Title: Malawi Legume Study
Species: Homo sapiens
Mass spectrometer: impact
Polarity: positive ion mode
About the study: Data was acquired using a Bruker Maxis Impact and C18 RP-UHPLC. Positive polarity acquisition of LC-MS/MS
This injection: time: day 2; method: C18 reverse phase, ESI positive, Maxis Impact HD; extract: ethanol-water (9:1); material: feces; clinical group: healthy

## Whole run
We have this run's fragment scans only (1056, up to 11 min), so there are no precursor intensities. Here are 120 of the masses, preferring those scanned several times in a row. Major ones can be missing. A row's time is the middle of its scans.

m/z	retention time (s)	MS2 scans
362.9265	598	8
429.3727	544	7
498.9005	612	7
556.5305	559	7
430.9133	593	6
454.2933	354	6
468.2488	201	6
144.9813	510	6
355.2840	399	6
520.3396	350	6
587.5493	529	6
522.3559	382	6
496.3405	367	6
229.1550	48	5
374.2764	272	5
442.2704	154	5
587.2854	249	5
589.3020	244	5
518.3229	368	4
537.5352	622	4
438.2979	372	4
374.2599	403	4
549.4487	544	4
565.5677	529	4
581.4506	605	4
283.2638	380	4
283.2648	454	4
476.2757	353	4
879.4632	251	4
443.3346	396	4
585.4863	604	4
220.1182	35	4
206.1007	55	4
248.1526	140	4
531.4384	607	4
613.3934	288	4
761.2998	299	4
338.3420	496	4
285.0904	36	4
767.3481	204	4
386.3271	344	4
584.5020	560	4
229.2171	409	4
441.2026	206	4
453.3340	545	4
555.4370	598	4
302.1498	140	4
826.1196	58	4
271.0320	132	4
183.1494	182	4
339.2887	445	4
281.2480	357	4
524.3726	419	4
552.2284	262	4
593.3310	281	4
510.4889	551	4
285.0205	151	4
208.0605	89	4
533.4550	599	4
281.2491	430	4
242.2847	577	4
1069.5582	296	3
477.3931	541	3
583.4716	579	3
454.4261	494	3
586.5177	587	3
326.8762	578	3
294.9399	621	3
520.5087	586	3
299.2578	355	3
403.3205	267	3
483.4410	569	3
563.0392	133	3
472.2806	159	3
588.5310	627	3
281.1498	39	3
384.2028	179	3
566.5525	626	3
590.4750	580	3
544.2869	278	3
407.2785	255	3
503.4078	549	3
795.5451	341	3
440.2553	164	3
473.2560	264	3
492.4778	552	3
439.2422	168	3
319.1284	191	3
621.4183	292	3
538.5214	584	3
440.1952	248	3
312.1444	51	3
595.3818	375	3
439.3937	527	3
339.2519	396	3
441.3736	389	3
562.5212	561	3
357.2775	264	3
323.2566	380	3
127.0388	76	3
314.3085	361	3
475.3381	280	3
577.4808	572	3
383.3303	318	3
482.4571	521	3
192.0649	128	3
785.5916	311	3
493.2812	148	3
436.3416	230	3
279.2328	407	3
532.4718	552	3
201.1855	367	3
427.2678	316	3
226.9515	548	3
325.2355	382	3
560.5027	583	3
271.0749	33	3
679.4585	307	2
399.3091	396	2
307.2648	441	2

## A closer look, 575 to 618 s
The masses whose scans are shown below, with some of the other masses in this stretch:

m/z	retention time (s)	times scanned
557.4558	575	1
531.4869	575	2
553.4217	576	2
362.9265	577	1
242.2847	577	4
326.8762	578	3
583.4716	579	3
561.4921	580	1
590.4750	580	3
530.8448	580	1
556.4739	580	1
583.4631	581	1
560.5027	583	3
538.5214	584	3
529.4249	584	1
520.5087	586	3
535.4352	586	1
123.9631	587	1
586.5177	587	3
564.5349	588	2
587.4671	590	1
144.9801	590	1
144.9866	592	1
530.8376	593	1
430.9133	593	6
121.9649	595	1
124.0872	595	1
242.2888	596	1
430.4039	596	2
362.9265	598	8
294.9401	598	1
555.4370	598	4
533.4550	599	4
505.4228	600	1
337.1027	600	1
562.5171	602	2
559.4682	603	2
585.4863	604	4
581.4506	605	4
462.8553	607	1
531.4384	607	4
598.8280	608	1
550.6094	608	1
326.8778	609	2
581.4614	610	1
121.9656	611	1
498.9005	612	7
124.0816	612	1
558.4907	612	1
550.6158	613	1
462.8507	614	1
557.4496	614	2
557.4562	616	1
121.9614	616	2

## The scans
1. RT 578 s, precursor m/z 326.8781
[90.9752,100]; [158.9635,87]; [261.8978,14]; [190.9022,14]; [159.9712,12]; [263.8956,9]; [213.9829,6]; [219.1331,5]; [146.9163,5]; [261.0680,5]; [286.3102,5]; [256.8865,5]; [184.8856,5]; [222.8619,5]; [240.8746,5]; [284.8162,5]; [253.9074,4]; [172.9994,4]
Reads as salt cluster ion (C2H6O6Cl2Na4K+). This scan alone may not settle the call.

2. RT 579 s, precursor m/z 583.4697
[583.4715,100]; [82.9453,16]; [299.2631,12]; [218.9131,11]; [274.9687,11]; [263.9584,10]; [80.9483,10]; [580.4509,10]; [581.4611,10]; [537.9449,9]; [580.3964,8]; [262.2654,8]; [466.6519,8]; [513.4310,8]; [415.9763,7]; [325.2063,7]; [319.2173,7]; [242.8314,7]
Ion formula probably C36H64NaO4+. Another ion of the same compound would help confirm this.

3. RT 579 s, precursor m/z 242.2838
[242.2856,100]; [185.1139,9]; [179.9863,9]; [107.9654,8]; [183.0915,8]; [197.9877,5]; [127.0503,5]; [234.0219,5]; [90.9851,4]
Ion formula probably C16H36N+.

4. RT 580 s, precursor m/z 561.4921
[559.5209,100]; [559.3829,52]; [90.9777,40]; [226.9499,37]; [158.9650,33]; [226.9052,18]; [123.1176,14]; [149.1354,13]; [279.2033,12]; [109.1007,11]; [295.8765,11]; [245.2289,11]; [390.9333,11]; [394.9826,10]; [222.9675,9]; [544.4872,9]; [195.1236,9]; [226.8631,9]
Ion formula probably C36H65O4+. This scan alone may not settle the call. Some main peaks are unassigned, so the spectrum may be mixed.

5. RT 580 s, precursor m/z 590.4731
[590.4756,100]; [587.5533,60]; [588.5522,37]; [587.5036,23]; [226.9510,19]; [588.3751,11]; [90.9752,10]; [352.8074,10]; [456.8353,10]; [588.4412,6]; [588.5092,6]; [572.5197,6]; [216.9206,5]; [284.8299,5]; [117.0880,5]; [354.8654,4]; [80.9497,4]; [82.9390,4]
Ion formula probably C36H64NO5+. This scan alone may not settle the call. Some main peaks are unassigned, so the spectrum may be mixed.

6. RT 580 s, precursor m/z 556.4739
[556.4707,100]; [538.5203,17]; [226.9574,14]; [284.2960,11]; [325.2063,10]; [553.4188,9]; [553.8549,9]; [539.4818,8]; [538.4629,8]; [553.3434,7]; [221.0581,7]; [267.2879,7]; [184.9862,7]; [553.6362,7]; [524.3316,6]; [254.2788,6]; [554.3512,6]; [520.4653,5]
Ion formula probably C36H62NO3+. This scan alone may not settle the call.

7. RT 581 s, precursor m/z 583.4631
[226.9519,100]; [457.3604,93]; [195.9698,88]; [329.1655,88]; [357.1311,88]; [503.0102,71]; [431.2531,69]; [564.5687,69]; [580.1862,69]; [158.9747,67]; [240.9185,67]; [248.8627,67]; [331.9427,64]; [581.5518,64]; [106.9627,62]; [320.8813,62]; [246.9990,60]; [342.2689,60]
Ion formula probably C36H64NaO4+. Another ion of the same compound would help confirm this.

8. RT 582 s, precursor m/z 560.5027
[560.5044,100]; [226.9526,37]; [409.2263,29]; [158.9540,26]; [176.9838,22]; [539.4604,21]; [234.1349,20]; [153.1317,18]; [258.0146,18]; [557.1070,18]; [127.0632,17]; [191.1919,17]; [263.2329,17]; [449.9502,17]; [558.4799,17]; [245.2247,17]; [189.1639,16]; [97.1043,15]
Ion formula probably C36H66NO3+. This scan alone may not settle the call.

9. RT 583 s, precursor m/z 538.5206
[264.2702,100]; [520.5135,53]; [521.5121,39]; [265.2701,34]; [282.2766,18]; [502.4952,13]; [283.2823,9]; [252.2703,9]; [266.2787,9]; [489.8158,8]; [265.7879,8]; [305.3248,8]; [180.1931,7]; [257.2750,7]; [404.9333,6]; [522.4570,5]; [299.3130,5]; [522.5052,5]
Level 3: Cer 18:1;O2/16:0 | C34H67NO3 | [M+H]+.
Annotated peaks:
  252.2703 = C17H34N+
  264.2702 = C18H34N+
  282.2766 = C18H36NO+
  502.4952 = C34H64NO+ (2 H2O lost)
  520.5135 = C34H66NO2+ (H2O lost)

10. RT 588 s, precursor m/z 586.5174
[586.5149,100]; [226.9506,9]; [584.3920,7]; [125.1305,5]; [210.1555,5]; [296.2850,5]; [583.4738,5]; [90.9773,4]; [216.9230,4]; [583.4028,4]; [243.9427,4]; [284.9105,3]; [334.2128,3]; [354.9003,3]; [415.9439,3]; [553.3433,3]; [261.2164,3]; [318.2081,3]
The ion is C36H69NNaO3+. Another ion of the same compound would help confirm this.

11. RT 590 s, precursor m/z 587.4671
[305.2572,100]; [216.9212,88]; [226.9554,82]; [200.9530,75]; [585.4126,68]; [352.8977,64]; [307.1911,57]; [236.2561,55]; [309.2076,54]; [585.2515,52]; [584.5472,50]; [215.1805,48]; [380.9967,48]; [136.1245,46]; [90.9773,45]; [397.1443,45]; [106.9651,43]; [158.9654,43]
Ion formula probably C37H63O5+. This scan alone may not settle the call.

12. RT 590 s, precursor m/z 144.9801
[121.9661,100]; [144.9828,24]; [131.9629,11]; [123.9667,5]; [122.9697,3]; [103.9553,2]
Likely inorganic or metal-containing ion. This scan alone may not settle the call.

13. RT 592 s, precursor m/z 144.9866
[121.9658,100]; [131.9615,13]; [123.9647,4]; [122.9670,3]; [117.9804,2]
Likely inorganic or metal-containing ion.

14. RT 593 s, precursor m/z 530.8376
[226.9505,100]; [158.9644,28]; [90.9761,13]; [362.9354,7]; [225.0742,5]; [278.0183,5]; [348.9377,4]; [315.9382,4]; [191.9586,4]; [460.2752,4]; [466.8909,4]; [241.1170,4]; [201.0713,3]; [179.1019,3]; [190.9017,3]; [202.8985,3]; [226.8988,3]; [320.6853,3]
Likely inorganic or metal-containing ion.

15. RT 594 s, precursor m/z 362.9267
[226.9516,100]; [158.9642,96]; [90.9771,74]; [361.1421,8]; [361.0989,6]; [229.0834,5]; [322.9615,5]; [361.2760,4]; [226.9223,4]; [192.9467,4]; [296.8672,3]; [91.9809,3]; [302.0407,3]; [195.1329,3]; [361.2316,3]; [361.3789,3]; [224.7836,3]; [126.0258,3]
Likely salt cluster ion.

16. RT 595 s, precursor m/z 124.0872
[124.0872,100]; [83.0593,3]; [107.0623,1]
The ion is C6H10N3+. This scan alone may not settle the call.
Annotated peaks:
  83.0593 = C4H7N2+ (C2H3N lost)
  124.0872 = precursor

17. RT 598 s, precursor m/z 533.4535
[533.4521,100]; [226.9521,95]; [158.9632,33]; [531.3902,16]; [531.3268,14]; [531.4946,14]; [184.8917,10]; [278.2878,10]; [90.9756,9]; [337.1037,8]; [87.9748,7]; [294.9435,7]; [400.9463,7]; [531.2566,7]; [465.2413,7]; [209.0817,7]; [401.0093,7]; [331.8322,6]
The ion is C32H62NaO4+. Another ion of the same compound would help confirm this. Some main peaks are unassigned, so the spectrum may be mixed.

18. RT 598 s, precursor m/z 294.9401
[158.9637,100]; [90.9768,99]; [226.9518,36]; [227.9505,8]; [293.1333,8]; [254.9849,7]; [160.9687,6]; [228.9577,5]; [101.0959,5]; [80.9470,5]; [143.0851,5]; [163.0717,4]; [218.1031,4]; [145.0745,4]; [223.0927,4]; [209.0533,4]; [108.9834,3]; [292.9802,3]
Likely salt cluster ion.

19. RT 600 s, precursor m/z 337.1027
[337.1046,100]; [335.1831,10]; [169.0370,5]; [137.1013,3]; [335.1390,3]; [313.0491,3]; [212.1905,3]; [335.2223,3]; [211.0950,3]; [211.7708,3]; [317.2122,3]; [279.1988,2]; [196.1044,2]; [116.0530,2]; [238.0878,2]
Ion formula probably C18H18NaO5+. This scan alone may not settle the call.

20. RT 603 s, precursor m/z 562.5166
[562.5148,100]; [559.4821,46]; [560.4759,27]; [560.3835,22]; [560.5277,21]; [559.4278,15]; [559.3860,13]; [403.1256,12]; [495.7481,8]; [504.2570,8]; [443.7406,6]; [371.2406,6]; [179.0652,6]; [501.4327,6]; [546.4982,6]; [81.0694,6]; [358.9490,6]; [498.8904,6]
Ion formula probably C36H68NO3+. This scan alone may not settle the call. Some main peaks are unassigned, so the spectrum may be mixed.

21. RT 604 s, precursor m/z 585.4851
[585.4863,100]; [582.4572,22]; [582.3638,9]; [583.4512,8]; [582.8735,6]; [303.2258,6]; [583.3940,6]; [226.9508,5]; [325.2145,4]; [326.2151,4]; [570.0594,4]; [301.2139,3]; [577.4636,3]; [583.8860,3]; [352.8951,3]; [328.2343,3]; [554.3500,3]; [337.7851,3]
Ion formula probably C36H66NaO4+. Another ion of the same compound would help confirm this.

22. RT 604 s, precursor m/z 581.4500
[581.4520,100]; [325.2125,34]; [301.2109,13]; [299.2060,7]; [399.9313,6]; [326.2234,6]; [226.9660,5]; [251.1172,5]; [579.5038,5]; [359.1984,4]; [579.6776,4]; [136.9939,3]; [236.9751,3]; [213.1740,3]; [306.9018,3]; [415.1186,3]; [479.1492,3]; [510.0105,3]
Ion formula probably C36H62NaO4+. This scan alone may not settle the call.
Annotated peaks:
  301.2109 = C18H30NaO2+
  325.2125 = C20H30NaO2+
  581.4520 = precursor
Chance of each structure for C36H62O4 [M+Na]+:
  CCCCCC=CCC=CCC=CCC=CCCCC(=O)OC(CCCCCCCCCCCCC)CC(=O)O 0.05
  CCCCCC=CCC=CCC=CCC=CCCCC(=O)OC(CCCCCCCCCCCCCC)C(=O)O 0.05
  CCCCCC=CCC=CCC=CCC=CCCCC(=O)OC(CCCCCCCC)CCCCCCC(=O)O 0.04
  CCCCCC=CCC=CCC=CCC=CCCCC(=O)OC(CCCCCCCCC)CCCCCC(=O)O 0.03
  CCCCCC=CCC=CCC=CCC=CCCCC(=O)OC(CCCCC)CCCCCCCCCC(=O)O 0.03
  something else 0.80

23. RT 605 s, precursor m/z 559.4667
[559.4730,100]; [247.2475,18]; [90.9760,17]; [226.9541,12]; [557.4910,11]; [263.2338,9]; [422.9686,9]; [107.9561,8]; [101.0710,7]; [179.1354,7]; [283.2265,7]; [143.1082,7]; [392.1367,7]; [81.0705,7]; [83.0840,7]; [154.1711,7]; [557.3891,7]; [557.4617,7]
Ion formula probably C36H63O4+. This scan alone may not settle the call.

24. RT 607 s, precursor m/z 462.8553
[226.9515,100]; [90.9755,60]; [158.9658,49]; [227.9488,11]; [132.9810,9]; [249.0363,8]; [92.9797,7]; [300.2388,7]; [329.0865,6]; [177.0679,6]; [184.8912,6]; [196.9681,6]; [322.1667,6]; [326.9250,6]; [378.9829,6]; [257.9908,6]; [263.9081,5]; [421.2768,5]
Likely inorganic or metal-containing ion.

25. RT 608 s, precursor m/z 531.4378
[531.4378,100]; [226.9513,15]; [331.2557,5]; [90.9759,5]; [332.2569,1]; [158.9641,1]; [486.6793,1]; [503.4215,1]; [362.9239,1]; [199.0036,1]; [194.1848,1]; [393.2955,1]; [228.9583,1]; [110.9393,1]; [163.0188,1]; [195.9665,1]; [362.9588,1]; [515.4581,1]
Ion formula probably C32H60NaO4+. Another ion of the same compound would help confirm this.

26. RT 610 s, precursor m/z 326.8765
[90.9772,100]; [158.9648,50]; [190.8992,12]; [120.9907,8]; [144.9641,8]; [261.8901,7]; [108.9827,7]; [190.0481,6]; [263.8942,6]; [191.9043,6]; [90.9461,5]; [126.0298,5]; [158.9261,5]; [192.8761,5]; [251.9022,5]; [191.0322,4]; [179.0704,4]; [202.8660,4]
Likely inorganic or metal-containing ion.

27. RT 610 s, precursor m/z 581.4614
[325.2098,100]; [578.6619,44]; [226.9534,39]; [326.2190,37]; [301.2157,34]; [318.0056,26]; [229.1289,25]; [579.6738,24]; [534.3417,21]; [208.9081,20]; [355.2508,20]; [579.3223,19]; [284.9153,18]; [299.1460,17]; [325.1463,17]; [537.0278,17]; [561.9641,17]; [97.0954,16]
Ion formula probably C36H62NaO4+. This scan alone may not settle the call.

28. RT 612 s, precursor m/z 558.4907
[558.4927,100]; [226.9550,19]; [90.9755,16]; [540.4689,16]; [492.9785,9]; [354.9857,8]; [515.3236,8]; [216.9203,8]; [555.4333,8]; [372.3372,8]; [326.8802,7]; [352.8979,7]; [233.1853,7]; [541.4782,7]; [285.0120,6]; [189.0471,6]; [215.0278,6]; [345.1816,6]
Ion formula probably C36H64NO3+. This scan alone may not settle the call.

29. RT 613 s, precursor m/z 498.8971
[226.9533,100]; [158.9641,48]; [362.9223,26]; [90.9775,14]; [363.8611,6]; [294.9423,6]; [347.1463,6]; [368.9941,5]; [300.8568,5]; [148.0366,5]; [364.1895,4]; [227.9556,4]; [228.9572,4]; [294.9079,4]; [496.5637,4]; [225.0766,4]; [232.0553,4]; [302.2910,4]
Likely salt cluster ion.

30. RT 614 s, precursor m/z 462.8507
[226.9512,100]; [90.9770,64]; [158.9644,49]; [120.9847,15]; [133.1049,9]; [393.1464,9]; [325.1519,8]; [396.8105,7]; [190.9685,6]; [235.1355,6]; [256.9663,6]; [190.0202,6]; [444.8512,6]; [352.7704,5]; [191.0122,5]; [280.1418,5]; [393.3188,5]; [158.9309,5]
Likely inorganic or metal-containing ion. This scan alone may not settle the call.

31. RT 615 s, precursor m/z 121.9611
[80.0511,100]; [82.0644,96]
Likely inorganic or metal-containing ion. This scan alone may not settle the call.

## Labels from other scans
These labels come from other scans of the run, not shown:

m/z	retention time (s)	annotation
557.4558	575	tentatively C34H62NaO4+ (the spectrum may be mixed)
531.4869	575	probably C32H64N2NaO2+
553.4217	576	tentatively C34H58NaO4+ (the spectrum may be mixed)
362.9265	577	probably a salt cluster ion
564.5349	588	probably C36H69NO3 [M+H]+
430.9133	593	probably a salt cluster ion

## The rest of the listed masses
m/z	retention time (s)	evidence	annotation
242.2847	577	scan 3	tentatively C16H36N+
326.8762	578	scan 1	probably a salt cluster ion
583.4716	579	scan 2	tentatively C36H64NaO4+
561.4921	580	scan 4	tentatively C36H65O4+ (the spectrum may be mixed)
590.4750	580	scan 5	tentatively C36H64NO5+ (the spectrum may be mixed)
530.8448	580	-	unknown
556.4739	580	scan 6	tentatively C36H62NO3+
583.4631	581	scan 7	tentatively C36H64NaO4+
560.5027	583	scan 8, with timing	tentatively C36H66NO3+, though it may just be [M+Na]+ of the molecule that gives 538.5214 (Cer 18:1;O2/16:0)
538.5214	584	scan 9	Cer 18:1;O2/16:0, C34H67NO3 [M+H]+
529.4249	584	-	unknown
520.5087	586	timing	probably [M+H-H2O]+ of the molecule that gives 538.5214 (Cer 18:1;O2/16:0)
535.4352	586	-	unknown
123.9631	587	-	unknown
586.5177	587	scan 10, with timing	probably [M+Na]+ of the molecule that gives 564.5349 (C36H69NO3)
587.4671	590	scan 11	tentatively C37H63O5+
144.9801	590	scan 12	probably an inorganic or metal-containing ion
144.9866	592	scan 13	probably an inorganic or metal-containing ion
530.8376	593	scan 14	probably an inorganic or metal-containing ion
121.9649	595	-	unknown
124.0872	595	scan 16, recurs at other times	probably C6H10N3+ (perhaps background, or a peak's tail)
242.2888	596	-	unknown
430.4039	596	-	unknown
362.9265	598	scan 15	probably a salt cluster ion
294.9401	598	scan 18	probably a salt cluster ion
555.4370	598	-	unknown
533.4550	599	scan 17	probably C32H62NaO4+ (the spectrum may be mixed)
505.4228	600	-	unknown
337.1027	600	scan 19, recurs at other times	tentatively C18H18NaO5+ (perhaps background, or a peak's tail)
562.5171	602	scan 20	tentatively C36H68NO3+ (the spectrum may be mixed)
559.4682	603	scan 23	tentatively C36H63O4+
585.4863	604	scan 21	tentatively C36H66NaO4+
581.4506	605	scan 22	tentatively C36H62NaO4+
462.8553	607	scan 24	probably an inorganic or metal-containing ion
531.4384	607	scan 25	tentatively C32H60NaO4+
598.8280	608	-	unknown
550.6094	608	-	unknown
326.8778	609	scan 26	probably an inorganic or metal-containing ion
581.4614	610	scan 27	tentatively C36H62NaO4+
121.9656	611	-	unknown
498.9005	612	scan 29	probably a salt cluster ion
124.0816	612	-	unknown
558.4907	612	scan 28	tentatively C36H64NO3+
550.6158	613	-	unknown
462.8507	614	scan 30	probably an inorganic or metal-containing ion
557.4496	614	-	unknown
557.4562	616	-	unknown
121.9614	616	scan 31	probably an inorganic or metal-containing ion

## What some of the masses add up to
- At 584 s, 2 masses probably come from one molecule, Cer 18:1;O2/16:0 (C34H67NO3): 538.5214 [M+H]+ and 520.5087 [M+H-H2O]+.
- At 588 s, 2 masses probably come from one molecule, C36H69NO3: 564.5349 [M+H]+ and 586.5177 [M+Na]+.